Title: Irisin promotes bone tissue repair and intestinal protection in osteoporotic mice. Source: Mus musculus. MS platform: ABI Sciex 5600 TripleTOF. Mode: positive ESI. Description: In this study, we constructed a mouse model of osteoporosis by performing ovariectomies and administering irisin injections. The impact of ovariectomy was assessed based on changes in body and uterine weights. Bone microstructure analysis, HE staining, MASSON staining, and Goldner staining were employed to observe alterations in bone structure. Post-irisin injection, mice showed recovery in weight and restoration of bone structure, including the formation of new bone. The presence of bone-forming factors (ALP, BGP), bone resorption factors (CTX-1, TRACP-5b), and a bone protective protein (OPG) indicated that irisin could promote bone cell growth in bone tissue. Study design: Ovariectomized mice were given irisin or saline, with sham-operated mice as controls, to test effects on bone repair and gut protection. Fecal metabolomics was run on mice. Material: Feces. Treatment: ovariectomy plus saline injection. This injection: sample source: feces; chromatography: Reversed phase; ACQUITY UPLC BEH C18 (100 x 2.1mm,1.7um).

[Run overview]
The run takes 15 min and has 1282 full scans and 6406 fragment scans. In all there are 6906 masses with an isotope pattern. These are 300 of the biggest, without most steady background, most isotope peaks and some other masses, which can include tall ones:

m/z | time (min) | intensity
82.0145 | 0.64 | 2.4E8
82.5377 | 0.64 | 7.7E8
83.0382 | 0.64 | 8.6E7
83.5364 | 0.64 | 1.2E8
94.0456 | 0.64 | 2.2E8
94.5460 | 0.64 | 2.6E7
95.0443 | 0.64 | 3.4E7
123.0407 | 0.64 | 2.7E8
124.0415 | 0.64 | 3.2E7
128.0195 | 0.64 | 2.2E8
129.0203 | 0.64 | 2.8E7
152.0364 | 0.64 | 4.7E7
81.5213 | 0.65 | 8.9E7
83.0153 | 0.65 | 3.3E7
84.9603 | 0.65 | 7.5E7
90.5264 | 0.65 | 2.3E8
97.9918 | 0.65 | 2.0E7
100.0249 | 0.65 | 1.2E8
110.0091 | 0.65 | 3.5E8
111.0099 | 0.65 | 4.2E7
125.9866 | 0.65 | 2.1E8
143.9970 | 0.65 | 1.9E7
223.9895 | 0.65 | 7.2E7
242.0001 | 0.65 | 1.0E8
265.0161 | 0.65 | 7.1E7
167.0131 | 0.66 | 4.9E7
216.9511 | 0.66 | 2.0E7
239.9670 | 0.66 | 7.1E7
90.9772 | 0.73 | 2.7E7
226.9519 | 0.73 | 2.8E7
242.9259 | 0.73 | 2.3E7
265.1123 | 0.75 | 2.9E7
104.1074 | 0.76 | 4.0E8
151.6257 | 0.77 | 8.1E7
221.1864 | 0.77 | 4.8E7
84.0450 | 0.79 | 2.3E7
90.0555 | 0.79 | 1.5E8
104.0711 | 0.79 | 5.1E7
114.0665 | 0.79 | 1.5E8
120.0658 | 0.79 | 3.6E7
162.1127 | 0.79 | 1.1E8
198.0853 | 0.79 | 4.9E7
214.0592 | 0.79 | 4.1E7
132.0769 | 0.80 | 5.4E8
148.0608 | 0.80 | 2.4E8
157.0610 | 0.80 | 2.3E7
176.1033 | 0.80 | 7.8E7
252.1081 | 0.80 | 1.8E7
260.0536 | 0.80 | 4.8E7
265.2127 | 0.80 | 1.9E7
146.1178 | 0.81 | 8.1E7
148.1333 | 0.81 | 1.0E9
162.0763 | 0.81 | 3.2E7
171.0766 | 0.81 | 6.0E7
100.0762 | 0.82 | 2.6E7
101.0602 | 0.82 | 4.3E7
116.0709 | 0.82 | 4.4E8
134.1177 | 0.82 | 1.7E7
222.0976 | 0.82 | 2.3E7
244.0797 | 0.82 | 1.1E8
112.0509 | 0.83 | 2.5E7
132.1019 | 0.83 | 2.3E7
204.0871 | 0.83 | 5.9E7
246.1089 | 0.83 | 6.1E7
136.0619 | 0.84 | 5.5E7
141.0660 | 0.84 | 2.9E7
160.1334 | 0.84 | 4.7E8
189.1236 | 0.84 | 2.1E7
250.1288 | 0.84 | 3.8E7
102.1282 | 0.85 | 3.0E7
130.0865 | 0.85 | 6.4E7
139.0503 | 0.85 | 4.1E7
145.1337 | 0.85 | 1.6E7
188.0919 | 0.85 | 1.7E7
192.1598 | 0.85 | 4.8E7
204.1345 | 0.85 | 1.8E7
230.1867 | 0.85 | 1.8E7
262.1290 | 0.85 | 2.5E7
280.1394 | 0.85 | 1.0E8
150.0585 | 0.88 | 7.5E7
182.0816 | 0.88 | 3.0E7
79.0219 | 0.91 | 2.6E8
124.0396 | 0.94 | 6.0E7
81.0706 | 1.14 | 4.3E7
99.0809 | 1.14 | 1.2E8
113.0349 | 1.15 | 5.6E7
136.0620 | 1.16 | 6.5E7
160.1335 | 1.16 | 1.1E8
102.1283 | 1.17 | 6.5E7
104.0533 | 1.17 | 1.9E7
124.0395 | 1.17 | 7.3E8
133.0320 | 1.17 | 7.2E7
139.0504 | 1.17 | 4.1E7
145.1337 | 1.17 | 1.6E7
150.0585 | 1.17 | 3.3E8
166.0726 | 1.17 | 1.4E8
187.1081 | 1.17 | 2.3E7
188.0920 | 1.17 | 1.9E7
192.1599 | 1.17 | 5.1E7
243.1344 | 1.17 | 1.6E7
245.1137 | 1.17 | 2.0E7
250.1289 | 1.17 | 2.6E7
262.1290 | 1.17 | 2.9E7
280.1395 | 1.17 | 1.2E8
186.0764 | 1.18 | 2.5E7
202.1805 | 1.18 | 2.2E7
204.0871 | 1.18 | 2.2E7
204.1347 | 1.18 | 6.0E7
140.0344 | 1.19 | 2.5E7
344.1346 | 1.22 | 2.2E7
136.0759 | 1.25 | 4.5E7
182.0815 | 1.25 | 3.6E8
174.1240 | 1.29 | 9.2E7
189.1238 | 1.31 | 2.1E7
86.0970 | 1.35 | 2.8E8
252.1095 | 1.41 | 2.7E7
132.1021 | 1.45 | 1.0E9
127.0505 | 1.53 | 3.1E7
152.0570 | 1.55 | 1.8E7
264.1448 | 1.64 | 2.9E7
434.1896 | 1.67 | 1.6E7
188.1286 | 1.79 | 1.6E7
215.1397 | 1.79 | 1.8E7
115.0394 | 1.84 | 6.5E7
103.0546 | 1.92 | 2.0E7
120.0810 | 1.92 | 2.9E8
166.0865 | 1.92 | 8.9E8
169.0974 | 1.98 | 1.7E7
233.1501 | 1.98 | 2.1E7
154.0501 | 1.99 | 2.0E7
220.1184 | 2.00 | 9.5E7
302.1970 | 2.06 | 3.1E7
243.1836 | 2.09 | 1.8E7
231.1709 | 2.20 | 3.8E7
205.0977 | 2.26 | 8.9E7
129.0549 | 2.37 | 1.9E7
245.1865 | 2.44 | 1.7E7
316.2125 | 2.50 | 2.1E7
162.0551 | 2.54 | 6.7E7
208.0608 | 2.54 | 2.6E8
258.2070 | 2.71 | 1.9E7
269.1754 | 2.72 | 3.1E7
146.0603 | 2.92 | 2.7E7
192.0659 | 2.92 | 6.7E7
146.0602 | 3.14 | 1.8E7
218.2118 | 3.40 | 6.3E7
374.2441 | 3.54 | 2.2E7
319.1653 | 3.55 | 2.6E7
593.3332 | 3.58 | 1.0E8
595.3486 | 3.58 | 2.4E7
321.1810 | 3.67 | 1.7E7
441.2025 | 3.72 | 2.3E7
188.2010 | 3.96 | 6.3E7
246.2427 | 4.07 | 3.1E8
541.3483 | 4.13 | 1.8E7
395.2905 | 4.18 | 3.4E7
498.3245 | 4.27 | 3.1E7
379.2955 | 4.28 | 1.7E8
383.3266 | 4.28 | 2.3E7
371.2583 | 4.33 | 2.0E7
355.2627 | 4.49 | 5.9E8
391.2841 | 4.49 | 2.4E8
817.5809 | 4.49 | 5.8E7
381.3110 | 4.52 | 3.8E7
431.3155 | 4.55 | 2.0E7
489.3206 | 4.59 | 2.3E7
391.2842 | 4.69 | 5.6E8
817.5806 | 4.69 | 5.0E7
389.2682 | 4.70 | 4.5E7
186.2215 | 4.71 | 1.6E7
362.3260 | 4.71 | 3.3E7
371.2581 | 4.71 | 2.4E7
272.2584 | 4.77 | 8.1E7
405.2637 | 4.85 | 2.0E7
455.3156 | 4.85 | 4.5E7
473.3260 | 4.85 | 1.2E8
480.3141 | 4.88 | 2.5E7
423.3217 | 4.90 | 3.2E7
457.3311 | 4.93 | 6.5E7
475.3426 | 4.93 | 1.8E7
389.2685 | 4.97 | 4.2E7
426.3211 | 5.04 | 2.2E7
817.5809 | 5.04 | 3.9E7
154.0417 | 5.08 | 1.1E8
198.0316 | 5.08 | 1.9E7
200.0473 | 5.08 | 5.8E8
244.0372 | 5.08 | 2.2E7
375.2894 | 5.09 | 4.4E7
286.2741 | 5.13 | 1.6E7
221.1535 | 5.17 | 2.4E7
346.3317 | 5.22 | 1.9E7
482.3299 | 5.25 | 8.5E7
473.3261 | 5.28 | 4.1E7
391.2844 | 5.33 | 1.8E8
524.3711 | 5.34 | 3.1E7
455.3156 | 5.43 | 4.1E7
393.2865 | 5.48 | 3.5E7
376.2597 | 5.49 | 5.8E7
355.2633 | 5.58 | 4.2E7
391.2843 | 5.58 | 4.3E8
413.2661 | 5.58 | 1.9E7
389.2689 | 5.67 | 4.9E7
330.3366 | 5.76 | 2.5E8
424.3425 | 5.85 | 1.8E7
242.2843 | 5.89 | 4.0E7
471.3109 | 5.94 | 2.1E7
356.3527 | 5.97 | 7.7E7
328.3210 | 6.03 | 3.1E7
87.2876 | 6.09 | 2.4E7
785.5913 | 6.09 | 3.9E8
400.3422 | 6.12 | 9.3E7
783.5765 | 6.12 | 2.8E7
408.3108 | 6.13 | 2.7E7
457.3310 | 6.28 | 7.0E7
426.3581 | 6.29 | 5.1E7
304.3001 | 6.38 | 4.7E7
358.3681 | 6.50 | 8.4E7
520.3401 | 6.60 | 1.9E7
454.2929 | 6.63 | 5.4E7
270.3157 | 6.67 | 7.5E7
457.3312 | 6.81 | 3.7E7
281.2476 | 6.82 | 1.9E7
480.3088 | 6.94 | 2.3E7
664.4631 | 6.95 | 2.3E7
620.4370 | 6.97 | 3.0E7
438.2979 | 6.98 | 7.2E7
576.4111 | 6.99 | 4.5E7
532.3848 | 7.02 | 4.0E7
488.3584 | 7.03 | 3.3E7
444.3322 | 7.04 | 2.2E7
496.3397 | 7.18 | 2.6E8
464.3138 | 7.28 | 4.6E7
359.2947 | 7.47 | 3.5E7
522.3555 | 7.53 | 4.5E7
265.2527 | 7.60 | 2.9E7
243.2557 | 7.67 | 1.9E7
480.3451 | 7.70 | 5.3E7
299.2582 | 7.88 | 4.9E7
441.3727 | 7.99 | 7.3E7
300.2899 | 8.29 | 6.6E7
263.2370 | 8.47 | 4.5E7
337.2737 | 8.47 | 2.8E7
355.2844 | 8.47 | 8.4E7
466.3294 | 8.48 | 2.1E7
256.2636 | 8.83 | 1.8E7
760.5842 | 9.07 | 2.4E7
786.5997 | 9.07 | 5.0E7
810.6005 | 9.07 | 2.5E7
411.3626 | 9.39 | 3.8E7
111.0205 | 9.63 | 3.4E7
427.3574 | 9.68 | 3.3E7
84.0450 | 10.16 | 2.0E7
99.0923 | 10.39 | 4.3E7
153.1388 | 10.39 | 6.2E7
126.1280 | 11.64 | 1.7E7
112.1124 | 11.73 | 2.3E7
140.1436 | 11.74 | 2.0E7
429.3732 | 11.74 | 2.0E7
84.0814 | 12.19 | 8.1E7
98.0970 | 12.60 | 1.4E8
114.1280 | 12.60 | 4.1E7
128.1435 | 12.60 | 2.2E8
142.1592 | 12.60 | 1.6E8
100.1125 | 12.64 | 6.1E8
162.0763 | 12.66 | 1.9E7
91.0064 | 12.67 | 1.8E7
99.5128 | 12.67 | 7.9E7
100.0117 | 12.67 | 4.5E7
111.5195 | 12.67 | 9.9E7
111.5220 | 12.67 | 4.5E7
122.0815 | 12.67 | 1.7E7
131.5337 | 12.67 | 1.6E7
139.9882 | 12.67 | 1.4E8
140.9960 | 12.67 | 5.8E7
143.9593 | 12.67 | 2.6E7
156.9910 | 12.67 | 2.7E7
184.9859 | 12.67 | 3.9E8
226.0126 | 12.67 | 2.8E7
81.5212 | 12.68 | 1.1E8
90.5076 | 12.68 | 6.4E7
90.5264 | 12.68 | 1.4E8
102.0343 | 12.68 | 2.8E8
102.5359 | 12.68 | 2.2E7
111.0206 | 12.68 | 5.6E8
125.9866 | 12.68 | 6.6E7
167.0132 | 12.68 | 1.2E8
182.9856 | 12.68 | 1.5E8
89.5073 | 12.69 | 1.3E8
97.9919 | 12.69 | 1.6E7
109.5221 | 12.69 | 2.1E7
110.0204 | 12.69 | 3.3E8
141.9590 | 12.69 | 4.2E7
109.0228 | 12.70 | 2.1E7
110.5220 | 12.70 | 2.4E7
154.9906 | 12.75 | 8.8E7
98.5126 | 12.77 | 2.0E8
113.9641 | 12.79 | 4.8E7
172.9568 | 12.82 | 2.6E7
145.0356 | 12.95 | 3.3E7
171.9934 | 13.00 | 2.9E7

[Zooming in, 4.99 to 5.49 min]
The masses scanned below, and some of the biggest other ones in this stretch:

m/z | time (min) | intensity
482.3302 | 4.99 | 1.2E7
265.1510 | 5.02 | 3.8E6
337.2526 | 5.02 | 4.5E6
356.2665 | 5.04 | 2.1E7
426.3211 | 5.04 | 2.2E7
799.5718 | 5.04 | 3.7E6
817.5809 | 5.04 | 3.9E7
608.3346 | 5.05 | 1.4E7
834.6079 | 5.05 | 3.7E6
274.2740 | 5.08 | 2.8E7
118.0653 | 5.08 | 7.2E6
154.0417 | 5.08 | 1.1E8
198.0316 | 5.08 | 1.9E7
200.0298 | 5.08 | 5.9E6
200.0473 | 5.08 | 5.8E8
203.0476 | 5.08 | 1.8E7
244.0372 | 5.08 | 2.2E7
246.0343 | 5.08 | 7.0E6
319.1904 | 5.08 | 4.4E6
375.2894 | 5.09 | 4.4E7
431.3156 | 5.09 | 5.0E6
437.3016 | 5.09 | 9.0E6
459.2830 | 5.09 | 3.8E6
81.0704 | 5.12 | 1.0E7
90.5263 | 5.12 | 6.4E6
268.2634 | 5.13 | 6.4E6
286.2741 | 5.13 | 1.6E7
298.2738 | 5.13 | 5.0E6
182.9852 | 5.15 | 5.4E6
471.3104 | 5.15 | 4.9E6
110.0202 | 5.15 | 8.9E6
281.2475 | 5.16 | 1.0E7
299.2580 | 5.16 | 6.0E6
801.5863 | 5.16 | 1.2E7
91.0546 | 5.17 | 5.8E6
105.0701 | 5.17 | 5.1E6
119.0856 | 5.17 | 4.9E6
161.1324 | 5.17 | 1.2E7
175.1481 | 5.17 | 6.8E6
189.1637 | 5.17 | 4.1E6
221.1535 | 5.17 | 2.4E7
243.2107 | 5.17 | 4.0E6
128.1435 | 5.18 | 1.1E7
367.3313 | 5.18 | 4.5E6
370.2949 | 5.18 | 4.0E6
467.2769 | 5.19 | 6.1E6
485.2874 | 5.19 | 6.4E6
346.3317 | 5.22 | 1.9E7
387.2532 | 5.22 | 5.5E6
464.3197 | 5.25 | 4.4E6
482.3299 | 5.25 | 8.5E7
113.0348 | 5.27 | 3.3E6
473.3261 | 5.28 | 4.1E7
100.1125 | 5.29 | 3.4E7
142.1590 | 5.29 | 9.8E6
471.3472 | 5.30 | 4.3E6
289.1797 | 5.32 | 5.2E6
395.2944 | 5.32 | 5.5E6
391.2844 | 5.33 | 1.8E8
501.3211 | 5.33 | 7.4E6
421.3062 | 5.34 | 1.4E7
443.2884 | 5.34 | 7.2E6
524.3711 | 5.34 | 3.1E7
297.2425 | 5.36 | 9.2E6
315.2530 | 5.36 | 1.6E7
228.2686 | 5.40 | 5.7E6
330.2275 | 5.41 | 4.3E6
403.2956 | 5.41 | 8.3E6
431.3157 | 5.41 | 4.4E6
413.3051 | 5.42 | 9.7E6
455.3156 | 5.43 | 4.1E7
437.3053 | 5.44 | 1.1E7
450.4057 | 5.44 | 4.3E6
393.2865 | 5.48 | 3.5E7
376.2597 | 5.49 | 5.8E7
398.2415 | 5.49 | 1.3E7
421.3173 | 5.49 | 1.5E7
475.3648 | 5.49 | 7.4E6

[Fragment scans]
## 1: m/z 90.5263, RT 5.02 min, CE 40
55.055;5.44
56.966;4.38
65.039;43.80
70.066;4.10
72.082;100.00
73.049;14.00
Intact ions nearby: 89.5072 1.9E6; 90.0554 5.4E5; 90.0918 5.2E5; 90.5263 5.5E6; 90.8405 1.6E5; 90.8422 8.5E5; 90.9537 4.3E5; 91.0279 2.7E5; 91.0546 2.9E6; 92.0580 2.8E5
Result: No confident formula. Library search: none. The spectrum may be mixed.

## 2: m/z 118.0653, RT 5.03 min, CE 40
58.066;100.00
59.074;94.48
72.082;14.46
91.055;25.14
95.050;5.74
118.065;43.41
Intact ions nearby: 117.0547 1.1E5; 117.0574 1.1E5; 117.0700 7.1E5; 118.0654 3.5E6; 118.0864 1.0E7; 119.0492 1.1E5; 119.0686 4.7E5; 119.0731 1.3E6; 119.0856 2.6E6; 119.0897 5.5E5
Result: Composition C8H8N+; not identified further. Possibly formed in the source. The spectrum may be mixed.

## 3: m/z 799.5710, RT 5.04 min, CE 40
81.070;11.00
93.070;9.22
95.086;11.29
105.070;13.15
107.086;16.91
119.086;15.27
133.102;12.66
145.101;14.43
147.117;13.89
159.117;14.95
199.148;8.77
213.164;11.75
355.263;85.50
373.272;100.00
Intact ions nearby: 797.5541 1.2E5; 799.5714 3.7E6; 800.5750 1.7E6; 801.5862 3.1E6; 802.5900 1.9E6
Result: Best ion formula, uncertain: C48H79O9+. Another ion of the same compound would help confirm this.

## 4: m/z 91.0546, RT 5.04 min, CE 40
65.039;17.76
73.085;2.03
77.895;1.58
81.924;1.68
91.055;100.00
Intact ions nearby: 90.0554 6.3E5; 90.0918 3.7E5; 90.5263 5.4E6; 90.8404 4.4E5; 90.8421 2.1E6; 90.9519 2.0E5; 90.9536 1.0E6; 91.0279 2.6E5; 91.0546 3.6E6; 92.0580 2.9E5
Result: Best ion formula, uncertain: C7H7+. This scan alone may not settle the call. The spectrum may be mixed.
Annotated peaks:
- 65.039 C5H5+ (loss of C2H2)
- 91.055 C7H7+ (precursor)

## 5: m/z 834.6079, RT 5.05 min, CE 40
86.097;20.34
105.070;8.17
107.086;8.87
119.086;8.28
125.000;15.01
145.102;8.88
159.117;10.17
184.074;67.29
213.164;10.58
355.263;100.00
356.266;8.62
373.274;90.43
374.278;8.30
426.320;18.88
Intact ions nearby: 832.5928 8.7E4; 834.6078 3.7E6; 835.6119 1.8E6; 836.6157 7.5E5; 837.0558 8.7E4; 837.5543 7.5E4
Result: Small ions: 145.102 C11H13+, 119.086 C9H11+, 107.086 C8H11+, 105.070 C8H9+, 86.097 C5H12N+. No confident formula. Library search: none.

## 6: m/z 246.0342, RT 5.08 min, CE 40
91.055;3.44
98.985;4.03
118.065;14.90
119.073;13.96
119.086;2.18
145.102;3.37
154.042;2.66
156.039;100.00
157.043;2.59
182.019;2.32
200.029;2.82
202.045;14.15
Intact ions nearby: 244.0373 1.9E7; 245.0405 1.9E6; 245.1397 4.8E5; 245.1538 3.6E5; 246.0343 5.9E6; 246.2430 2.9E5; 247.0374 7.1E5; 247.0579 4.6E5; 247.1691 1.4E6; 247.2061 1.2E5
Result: Composition C10H11ClNO4+; not identified further. The selected precursor is its M+2 isotope peak.

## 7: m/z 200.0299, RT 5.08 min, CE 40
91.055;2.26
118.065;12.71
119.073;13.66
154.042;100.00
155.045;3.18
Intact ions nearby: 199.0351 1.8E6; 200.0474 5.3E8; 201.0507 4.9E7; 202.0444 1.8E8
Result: Best ion formula, uncertain: C9H9ClNO2+. The selected precursor is its M+2 isotope peak. The spectrum may be mixed.

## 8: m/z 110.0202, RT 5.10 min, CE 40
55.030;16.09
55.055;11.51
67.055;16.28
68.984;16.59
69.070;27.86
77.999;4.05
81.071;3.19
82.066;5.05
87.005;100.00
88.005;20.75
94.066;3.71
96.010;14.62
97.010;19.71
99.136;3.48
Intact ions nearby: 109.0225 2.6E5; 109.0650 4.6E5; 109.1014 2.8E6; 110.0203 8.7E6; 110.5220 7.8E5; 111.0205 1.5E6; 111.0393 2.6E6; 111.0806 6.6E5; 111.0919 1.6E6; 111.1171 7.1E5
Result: No confident formula. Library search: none.

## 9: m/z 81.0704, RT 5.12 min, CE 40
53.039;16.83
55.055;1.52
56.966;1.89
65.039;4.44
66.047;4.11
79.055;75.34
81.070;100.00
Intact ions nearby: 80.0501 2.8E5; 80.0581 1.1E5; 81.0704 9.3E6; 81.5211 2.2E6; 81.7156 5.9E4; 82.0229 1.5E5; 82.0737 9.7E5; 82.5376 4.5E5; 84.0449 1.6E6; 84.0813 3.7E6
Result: Composition C6H9+; not identified further.

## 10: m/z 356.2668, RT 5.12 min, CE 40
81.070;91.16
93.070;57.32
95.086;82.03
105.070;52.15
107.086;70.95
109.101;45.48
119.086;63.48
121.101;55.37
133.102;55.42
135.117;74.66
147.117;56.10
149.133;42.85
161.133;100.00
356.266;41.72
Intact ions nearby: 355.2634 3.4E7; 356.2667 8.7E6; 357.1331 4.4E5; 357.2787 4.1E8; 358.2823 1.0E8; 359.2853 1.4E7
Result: Composition C24H35O2+; not identified further. Class: Steroids and steroid derivatives. The selected precursor is its M+1 isotope peak.

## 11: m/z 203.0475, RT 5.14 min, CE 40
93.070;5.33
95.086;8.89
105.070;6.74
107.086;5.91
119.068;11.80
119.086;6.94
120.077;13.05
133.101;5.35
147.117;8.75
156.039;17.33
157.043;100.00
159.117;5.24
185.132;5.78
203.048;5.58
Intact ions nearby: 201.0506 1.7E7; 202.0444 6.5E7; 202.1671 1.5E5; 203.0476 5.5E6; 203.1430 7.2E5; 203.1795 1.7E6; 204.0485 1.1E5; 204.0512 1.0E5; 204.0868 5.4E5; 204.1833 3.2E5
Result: Probably not a sample metabolite as such: iron adduct ion, FeC6H15N2O2+. This scan alone may not settle the call.

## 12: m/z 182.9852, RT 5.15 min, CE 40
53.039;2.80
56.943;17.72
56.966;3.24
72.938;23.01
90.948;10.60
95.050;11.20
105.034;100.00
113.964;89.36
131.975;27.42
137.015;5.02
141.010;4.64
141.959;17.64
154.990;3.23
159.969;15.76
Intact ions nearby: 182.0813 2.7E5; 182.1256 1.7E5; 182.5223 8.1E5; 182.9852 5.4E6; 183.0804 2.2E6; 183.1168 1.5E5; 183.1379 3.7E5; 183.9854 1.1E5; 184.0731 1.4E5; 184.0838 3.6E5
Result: Reads as inorganic or metal-containing ion.

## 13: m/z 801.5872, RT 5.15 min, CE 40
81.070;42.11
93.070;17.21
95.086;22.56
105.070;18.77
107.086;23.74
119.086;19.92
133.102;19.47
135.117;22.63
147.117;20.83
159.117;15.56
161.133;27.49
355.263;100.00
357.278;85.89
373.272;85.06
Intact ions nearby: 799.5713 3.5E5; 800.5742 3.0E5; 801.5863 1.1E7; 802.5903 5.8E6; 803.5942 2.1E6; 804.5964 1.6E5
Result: Small ions: 161.133 C12H17+, 159.117 C12H15+, 147.117 C11H15+, 135.117 C10H15+, 133.102 C10H13+, 119.086 C9H11+, 107.086 C8H11+, 105.070 C8H9+, 95.086 C7H11+, 93.070 C7H9+, 81.070 C6H9+. No confident formula. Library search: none.

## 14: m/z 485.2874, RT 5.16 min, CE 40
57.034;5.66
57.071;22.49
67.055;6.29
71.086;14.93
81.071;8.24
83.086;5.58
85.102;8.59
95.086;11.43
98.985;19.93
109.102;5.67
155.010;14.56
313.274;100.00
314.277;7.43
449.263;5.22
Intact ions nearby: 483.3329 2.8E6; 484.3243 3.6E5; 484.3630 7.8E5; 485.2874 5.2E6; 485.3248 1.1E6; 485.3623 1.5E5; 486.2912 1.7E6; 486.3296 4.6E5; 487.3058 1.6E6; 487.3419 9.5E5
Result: Tentatively the lipid LPG 16:0 (C22H45O9P, [M+H]+).
Annotated peaks:
- 57.034 C3H5O+
- 57.071 C4H9+
- 67.055 C5H7+
- 71.086 C5H11+
- 81.071 C6H9+
- 83.086 C6H11+
- 85.102 C6H13+
- 95.086 C7H11+
- 98.985 H4O4P+
- 109.102 C8H13+
- 155.010 C3H8O5P+
- 313.274 C19H37O3+

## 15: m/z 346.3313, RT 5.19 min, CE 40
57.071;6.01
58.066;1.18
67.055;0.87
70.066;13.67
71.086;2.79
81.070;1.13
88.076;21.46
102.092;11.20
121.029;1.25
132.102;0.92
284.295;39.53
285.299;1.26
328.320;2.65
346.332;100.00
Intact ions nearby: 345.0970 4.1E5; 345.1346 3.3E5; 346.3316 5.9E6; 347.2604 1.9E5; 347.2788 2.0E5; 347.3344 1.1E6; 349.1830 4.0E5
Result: [M+H]+ of C20H43NO3; a weak lead is 2-[2-(2-hydroxyethoxy)ethyl-tetradecylamino]ethanol, CCCCCCCCCCCCCCN(CCO)CCOCCO or something close to it.
Annotated peaks:
- 57.071 C4H9+
- 70.066 C4H8N+
- 71.086 C5H11+
- 88.076 C4H10NO+
- 102.092 C5H12NO+
- 284.295 C18H38NO+ (loss of C2H6O2)
- 346.332 C20H44NO3+ (precursor)

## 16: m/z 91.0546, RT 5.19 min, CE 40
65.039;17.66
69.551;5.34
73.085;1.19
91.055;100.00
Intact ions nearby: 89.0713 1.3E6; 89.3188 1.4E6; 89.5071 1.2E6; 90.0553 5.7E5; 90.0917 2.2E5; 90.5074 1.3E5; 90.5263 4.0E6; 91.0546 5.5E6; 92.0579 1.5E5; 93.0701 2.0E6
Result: Best ion formula, uncertain: C7H7+. Possibly formed in the source.
Annotated peaks:
- 65.039 C5H5+ (loss of C2H2)
- 91.055 C7H7+ (precursor)

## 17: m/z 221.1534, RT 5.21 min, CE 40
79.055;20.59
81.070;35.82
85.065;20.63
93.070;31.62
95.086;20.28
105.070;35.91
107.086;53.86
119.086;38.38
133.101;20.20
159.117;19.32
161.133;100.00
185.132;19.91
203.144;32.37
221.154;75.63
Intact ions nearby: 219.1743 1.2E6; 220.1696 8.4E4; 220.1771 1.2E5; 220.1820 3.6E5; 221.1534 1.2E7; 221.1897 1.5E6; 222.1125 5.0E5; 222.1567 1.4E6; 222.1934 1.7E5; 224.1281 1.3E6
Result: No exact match. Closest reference: 7-methylidene-10-oxo-4-propan-2-ylundec-5-enoic acid, C=C(C=CC(CCC(=O)O)C(C)C)CCC(C)=O ([M+H-H2O]+ 235.1693), shifted by -14.0157 (-CH2). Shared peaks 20, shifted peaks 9. Ion formula C14H21O2+. The scaffold is a hypothesis.
Annotated peaks:
- 79.055 C6H7+
- 81.070 C6H9+
- 85.065 C5H9O+
- 93.070 C7H9+
- 95.086 C7H11+
- 105.070 C8H9+
- 107.086 C8H11+
- 119.086 C9H11+
- 133.101 C10H13+ (loss of C4H8O2)
- 159.117 C12H15+ (loss of C2H6O2)
- 161.133 C12H17+ (loss of C2H4O2)
- 185.132 C14H17+ (loss of 2 H2O)
- 203.144 C14H19O+ (loss of H2O)
- 221.154 C14H21O2+ (precursor)

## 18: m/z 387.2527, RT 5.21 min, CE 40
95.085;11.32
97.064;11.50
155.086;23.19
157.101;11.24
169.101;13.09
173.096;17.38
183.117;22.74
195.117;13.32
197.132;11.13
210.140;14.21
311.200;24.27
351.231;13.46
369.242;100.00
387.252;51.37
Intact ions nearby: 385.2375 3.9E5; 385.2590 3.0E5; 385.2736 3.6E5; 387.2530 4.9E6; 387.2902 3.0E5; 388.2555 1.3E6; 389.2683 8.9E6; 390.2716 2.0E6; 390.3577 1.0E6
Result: Composition C24H35O4+; not identified further. Another ion of the same compound would help confirm this.
Annotated peaks:
- 155.086 C12H11+
- 169.101 C13H13+
- 173.096 C12H13O+
- 195.117 C15H15+
- 369.242 C24H33O3+ (loss of H2O)
- 387.252 C24H35O4+ (precursor)

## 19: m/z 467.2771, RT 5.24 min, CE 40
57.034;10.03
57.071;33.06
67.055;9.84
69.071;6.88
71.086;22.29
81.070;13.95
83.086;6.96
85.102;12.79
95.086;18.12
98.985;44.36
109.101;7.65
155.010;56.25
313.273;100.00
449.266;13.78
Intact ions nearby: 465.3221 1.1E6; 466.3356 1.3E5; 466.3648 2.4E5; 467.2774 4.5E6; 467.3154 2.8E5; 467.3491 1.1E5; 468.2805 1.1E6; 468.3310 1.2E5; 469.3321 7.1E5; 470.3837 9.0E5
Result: Appears at about the same time as scan 14, and the two masses fit one molecule, C22H45O9P, as [M+H]+ there and [M+H-H2O]+ here. The ion is then C22H44O8P+.
Annotated peaks:
- 57.034 C3H5O+
- 57.071 C4H9+
- 67.055 C5H7+
- 69.071 C5H9+
- 71.086 C5H11+
- 81.070 C6H9+
- 83.086 C6H11+
- 85.102 C6H13+
- 95.086 C7H11+
- 98.985 H4O4P+
- 109.101 C8H13+
- 155.010 C3H8O5P+
- 313.273 C19H37O3+
- 449.266 C22H42O7P+ (loss of H2O)

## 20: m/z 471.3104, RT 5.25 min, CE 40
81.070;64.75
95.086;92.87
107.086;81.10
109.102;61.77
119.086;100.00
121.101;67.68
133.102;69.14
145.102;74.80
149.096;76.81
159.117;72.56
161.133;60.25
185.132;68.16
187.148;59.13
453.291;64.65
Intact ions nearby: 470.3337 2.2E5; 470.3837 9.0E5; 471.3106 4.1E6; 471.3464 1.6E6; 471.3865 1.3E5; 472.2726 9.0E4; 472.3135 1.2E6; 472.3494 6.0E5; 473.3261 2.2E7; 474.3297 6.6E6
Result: Small ions: 161.133 C12H17+, 159.117 C12H15+, 145.102 C11H13+, 133.102 C10H13+, 121.101 C9H13+, 119.086 C9H11+, 109.102 C8H13+, 107.086 C8H11+, 95.086 C7H11+, 81.070 C6H9+. No confident formula. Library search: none.

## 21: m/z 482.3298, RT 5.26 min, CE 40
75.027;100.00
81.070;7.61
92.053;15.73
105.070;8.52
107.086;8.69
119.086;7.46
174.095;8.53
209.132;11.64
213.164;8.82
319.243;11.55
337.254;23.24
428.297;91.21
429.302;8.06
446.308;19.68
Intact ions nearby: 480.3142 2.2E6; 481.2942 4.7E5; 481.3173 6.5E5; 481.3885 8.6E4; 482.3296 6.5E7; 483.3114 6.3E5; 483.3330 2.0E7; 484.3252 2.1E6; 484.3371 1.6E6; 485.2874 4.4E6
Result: Likely formula C27H47NO4S ([M+H]+, ion C27H48NO4S+). Class: Steroids and steroid derivatives.
Annotated peaks:
- 75.027 C3H7S+
- 81.070 C6H9+
- 92.053 C3H10NS+
- 105.070 C8H9+
- 107.086 C8H11+
- 119.086 C9H11+
- 174.095 C8H16NOS+
- 209.132 C16H17+
- 213.164 C16H21+
- 319.243 C24H31+
- 337.254 C24H33O+
Candidates for C27H47NO4S [M+H]+, with the chance of each:
- CSCCNC(=O)CCC(C)C1CCC2C3C(O)CC4CC(O)CCC4(C)C3CC(O)C12C: 45%
- CSCCNC(=O)CCC(C)C1CCC2C3C(O)C(O)C4CC(O)CCC4(C)C3CCC12C: 14%
- CSCCNC(=O)CCC(C)C1C(O)CC2C3C(O)CC4CC(O)CCC4(C)C3CCC21C (in silico): 3%
- not listed: 38%

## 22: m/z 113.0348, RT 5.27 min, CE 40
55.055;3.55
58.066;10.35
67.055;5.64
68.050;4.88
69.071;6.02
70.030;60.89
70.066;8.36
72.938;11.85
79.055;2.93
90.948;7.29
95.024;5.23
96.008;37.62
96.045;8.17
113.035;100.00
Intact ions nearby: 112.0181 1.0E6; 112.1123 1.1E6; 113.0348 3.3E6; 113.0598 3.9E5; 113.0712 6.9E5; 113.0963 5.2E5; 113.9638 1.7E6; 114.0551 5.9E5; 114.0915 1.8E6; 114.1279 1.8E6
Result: Likely formula C4H4N2O2 ([M+H]+, ion C4H5N2O2+). Class: Diazines.
Annotated peaks:
- 70.030 C3H4NO+ (loss of HNCO)
- 95.024 C4H3N2O+ (loss of H2O)
- 96.008 C4H2NO2+ (loss of NH3)
- 113.035 C4H5N2O2+ (precursor)
Candidates for C4H4N2O2 [M+H]+, with the chance of each:
- Uracil, O=c1cc[nH]c(=O)[nH]1: 34%
- not listed: 66%

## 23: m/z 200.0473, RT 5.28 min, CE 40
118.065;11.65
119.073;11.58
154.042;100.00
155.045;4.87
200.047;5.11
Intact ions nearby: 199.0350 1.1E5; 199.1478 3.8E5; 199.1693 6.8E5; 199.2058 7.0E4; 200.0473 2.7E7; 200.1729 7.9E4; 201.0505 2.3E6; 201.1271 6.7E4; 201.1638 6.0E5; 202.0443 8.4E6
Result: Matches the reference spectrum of Fenclonine. Formula C9H10ClNO2, ion [M+H]+, structure NC(Cc1ccc(Cl)cc1)C(=O)O. Class: Organic acids and derivatives > Carboxylic acids and derivatives.
Annotated peaks:
- 118.065 C8H8N+ (loss of CH3ClO2)
- 119.073 C8H9N+•
- 154.042 C8H9ClN+ (loss of CH2O2)
- 200.047 C9H11ClNO2+ (precursor)

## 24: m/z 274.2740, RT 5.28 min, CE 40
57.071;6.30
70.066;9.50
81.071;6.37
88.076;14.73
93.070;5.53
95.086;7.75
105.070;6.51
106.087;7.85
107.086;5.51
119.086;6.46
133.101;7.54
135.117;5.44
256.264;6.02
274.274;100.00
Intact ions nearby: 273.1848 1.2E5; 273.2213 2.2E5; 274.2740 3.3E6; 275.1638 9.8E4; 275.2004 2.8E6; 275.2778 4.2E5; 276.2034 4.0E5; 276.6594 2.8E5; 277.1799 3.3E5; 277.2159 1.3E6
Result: Composition C16H36NO2+; not identified further. Class: Fatty Acyls.
Annotated peaks:
- 57.071 C4H9+
- 81.071 C6H9+
- 93.070 C7H9+
- 95.086 C7H11+
- 107.086 C8H11+
- 135.117 C10H15+
- 256.264 C16H34NO+ (loss of H2O)
- 274.274 C16H36NO2+ (precursor)

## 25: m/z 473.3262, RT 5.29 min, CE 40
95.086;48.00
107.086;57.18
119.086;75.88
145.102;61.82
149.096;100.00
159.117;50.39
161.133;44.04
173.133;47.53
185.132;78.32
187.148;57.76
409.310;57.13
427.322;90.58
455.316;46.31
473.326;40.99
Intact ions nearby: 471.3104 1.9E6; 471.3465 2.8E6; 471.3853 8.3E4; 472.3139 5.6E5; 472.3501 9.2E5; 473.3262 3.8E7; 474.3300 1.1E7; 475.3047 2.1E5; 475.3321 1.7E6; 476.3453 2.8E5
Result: Likely formula C29H44O5 ([M+H]+, ion C29H45O5+).
Annotated peaks:
- 95.086 C7H11+
- 107.086 C8H11+
- 119.086 C9H11+
- 145.102 C11H13+
- 149.096 C10H13O+
- 159.117 C12H15+
- 161.133 C12H17+
- 173.133 C13H17+
- 185.132 C14H17+
- 187.148 C14H19+
- 409.310 C28H41O2+ (loss of CH2O2 + H2O)
- 427.322 C28H43O3+ (loss of CH2O2)
- 455.316 C29H43O4+ (loss of H2O)
- 473.326 C29H45O5+ (precursor)

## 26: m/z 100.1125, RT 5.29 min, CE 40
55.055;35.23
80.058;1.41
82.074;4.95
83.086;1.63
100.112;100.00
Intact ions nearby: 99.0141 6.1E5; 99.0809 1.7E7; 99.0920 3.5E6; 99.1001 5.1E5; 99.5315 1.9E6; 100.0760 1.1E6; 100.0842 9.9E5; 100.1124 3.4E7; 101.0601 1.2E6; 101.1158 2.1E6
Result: Composition C6H14N+; not identified further.
Annotated peaks:
- 55.055 C4H7+ (loss of C2H7N)
- 83.086 C6H11+ (loss of NH3)
- 100.112 C6H14N+ (precursor)

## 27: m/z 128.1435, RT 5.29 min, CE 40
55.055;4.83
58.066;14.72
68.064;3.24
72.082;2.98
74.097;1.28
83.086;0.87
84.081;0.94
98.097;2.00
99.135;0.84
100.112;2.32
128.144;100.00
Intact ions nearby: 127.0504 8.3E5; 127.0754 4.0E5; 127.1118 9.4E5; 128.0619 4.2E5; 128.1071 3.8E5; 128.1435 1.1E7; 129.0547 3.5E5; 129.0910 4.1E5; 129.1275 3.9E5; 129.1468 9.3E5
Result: Composition C8H18N+; not identified further.
Annotated peaks:
- 55.055 C4H7+ (loss of C4H11N)
- 58.066 C3H8N+ (loss of C5H10)
- 72.082 C4H10N+ (loss of C4H8)
- 74.097 C4H12N+ (loss of C4H6)
- 83.086 C6H11+ (loss of C2H7N)
- 84.081 C5H10N+ (loss of C3H8)
- 98.097 C6H12N+ (loss of C2H6)
- 100.112 C6H14N+ (loss of C2H4)
- 128.144 C8H18N+ (precursor)

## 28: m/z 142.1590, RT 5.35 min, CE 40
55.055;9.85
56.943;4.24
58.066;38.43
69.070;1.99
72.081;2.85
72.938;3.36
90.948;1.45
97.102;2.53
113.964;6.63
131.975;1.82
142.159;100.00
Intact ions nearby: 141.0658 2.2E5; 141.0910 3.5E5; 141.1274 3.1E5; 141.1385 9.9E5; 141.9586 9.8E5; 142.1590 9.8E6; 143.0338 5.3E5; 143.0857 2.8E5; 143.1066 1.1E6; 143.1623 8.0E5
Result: Composition C9H20N+; not identified further.
Annotated peaks:
- 55.055 C4H7+ (loss of C5H13N)
- 58.066 C3H8N+ (loss of C6H12)
- 69.070 C5H9+ (loss of C4H11N)
- 72.081 C4H10N+ (loss of C5H10)
- 97.102 C7H13+ (loss of C2H7N)
- 142.159 C9H20N+ (precursor)

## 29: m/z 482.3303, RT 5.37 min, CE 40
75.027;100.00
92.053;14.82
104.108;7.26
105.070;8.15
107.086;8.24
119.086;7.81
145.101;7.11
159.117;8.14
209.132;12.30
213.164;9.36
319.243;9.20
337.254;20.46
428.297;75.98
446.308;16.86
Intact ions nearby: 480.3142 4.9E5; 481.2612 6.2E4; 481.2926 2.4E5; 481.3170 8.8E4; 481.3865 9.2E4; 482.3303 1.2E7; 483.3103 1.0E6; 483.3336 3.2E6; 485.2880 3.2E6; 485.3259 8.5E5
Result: Likely formula C27H47NO4S ([M+H]+, ion C27H48NO4S+). Class: Steroids and steroid derivatives.
Annotated peaks:
- 75.027 C3H7S+
- 92.053 C3H10NS+
- 104.108 C5H14NO+
- 105.070 C8H9+
- 107.086 C8H11+
- 119.086 C9H11+
- 145.101 C11H13+
- 159.117 C12H15+
- 209.132 C16H17+
- 213.164 C16H21+
- 319.243 C24H31+
- 337.254 C24H33O+
Candidates for C27H47NO4S [M+H]+, with the chance of each:
- CSCCNC(=O)CCC(C)C1CCC2C3C(O)CC4CC(O)CCC4(C)C3CC(O)C12C: 45%
- CSCCNC(=O)CCC(C)C1CCC2C3C(O)C(O)C4CC(O)CCC4(C)C3CCC12C: 14%
- CSCCNC(=O)CCC(C)C1C(O)CC2C3C(O)CC4CC(O)CCC4(C)C3CCC21C (in silico): 3%
- not listed: 38%

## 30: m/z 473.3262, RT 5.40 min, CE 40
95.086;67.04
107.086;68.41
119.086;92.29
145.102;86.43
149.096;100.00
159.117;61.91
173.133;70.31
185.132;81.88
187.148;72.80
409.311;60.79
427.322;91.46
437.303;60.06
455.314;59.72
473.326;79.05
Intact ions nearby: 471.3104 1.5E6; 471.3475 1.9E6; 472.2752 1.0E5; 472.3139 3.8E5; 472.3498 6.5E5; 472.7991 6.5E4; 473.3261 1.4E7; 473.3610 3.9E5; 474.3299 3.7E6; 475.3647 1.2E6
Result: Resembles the [M+H-H2O]+ spectrum of Asiatic Acid (CC1CCC2(C(=O)O)CCC3(C)C(=CCC4C5(C)CC(O)C(O)C(C)(CO)C5CCC43C)C2C1C, m/z 471.3469); the precursor differs by +O -CH2. 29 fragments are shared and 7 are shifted. Ion formula C29H45O5+. Treat the relationship as a lead only.
Annotated peaks:
- 95.086 C7H11+
- 107.086 C8H11+
- 119.086 C9H11+
- 145.102 C11H13+
- 149.096 C10H13O+
- 159.117 C12H15+
- 173.133 C13H17+
- 187.148 C14H19+
- 409.311 C28H41O2+ (loss of CH2O2 + H2O)
- 427.322 C28H43O3+ (loss of CH2O2)
- 473.326 C29H45O5+ (precursor)

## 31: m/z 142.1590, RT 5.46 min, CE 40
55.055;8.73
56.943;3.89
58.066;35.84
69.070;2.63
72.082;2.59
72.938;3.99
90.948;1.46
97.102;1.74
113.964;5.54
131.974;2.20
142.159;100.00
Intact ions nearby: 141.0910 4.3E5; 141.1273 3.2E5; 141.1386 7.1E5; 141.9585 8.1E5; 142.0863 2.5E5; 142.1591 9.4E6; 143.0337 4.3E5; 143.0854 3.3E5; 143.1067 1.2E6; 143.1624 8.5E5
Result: Composition C9H20N+; not identified further.
Annotated peaks:
- 55.055 C4H7+ (loss of C5H13N)
- 58.066 C3H8N+ (loss of C6H12)
- 69.070 C5H9+ (loss of C4H11N)
- 72.082 C4H10N+ (loss of C5H10)
- 97.102 C7H13+ (loss of C2H7N)
- 142.159 C9H20N+ (precursor)

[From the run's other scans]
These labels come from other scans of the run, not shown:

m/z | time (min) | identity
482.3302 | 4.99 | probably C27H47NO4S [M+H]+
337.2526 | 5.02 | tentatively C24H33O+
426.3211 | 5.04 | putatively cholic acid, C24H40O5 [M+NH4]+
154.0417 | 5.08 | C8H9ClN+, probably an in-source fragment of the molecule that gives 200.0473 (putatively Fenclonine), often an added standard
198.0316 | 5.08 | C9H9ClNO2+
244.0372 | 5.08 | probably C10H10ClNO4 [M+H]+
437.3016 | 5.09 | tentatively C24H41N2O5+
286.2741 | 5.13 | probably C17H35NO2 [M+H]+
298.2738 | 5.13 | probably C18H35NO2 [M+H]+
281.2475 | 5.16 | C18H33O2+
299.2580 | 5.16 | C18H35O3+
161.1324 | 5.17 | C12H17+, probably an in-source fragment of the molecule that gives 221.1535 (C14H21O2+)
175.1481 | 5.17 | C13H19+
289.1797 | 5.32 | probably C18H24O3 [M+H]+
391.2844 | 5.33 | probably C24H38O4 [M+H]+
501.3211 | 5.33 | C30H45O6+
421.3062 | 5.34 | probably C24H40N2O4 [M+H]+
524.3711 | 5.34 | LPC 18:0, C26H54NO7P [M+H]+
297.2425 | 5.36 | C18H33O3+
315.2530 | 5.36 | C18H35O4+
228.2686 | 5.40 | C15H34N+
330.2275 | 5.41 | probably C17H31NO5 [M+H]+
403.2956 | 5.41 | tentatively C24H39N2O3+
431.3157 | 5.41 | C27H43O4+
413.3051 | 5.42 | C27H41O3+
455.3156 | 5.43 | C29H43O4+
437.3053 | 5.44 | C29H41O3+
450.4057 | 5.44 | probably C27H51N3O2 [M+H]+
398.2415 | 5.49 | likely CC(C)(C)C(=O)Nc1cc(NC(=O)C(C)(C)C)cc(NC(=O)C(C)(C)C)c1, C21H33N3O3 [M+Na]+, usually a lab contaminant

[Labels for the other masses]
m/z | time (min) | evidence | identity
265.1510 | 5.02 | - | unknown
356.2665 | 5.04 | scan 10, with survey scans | probably an isotope peak of 355.2632
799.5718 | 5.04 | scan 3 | tentatively C48H79O9+
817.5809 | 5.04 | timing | probably [2M+H]+ of the molecule that gives 426.3211 (putatively cholic acid)
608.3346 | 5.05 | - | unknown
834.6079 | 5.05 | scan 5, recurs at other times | unknown (perhaps background, or a peak's tail)
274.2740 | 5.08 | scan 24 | C16H36NO2+
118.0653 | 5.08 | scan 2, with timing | C8H8N+, probably an in-source fragment of the molecule that gives 200.0473 (putatively Fenclonine), often an added standard
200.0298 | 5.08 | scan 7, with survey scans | probably an isotope peak of 198.0316
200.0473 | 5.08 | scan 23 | putatively Fenclonine, C9H10ClNO2 [M+H]+, often an added standard
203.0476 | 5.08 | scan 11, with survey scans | probably an isotope peak of 200.0473
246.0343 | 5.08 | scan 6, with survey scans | probably an isotope peak of 244.0372
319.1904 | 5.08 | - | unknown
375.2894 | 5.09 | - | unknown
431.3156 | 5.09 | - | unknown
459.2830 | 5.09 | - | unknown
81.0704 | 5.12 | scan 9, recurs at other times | probably C6H9+ (perhaps background, or a peak's tail)
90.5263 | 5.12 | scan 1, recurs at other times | unknown (perhaps background, or a peak's tail)
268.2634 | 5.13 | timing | probably [M+H-H2O]+ of the molecule that gives 286.2741 (C17H35NO2)
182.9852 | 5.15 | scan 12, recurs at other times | probably an inorganic or metal-containing ion (perhaps background, or a peak's tail)
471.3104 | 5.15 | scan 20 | unknown
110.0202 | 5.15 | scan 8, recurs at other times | unknown (perhaps background, or a peak's tail)
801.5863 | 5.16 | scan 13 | unknown
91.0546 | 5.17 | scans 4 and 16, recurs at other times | tentatively C7H7+ (the spectrum may be mixed) (perhaps background, or a peak's tail)
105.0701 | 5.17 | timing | probably an in-source fragment of the molecule that gives 221.1535 (C14H21O2+)
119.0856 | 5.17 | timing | probably an in-source fragment of the molecule that gives 221.1535 (C14H21O2+)
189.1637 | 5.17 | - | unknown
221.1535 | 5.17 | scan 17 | C14H21O2+
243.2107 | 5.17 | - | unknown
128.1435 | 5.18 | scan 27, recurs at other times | C8H18N+ (perhaps background, or a peak's tail)
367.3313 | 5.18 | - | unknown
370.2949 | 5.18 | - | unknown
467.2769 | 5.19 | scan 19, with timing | probably [M+H-H2O]+ of the molecule that gives 485.2874 (tentatively LPG 16:0)
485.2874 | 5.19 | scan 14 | tentatively LPG 16:0, C22H45O9P [M+H]+
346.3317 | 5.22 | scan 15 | tentatively 2-[2-(2-hydroxyethoxy)ethyl-tetradecylamino]ethanol or an isomer, C20H43NO3 [M+H]+, usually a lab contaminant
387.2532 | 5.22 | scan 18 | probably C24H35O4+
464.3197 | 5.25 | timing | probably [M+H-H2O]+ of the molecule that gives 482.3299 (C27H47NO4S)
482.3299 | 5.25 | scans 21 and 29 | probably C27H47NO4S [M+H]+
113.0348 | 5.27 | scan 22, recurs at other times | probably C4H4N2O2 [M+H]+ (perhaps background, or a peak's tail)
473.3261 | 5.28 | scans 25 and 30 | probably C29H44O5 [M+H]+
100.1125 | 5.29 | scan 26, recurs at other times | C6H14N+ (perhaps background, or a peak's tail)
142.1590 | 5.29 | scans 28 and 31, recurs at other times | C9H20N+ (perhaps background, or a peak's tail)
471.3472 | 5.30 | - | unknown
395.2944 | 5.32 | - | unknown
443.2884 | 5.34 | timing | probably [M+Na]+ of the molecule that gives 421.3062 (C24H40N2O4)
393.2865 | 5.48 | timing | probably [M+NH4]+ of the molecule that gives 398.2415 (C21H33N3O3), usually a lab contaminant
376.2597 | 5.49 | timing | probably [M+H]+ of the molecule that gives 398.2415 (C21H33N3O3), usually a lab contaminant
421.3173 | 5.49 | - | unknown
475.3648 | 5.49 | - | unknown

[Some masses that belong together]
- At 5.04 min, 2 masses probably come from one molecule, putatively cholic acid (C24H40O5): 426.3211 [M+NH4]+ and 817.5809 [2M+H]+.
- At 5.08 min, 3 masses probably come from one molecule, putatively Fenclonine (C9H10ClNO2), often an added standard: 200.0473 [M+H]+, 118.0653 fragment and 154.0417 fragment.
- At 5.13 min, 2 masses probably come from one molecule, C17H35NO2: 286.2741 [M+H]+ and 268.2634 [M+H-H2O]+.
- At 5.19 min, 2 masses probably come from one molecule, tentatively LPG 16:0 (C22H45O9P): 485.2874 [M+H]+ and 467.2769 [M+H-H2O]+.
- At 5.25 min, 2 masses probably come from one molecule, C27H47NO4S: 482.3299 [M+H]+ and 464.3197 [M+H-H2O]+.
- At 5.34 min, 2 masses probably come from one molecule, C24H40N2O4: 421.3062 [M+H]+ and 443.2884 [M+Na]+.
- At 5.49 min, 3 masses probably come from one molecule, likely CC(C)(C)C(=O)Nc1cc(NC(=O)C(C)(C)C)cc(NC(=O)C(C)(C)C)c1 (C21H33N3O3), usually a lab contaminant: 398.2415 [M+Na]+, 376.2597 [M+H]+ and 393.2865 [M+NH4]+.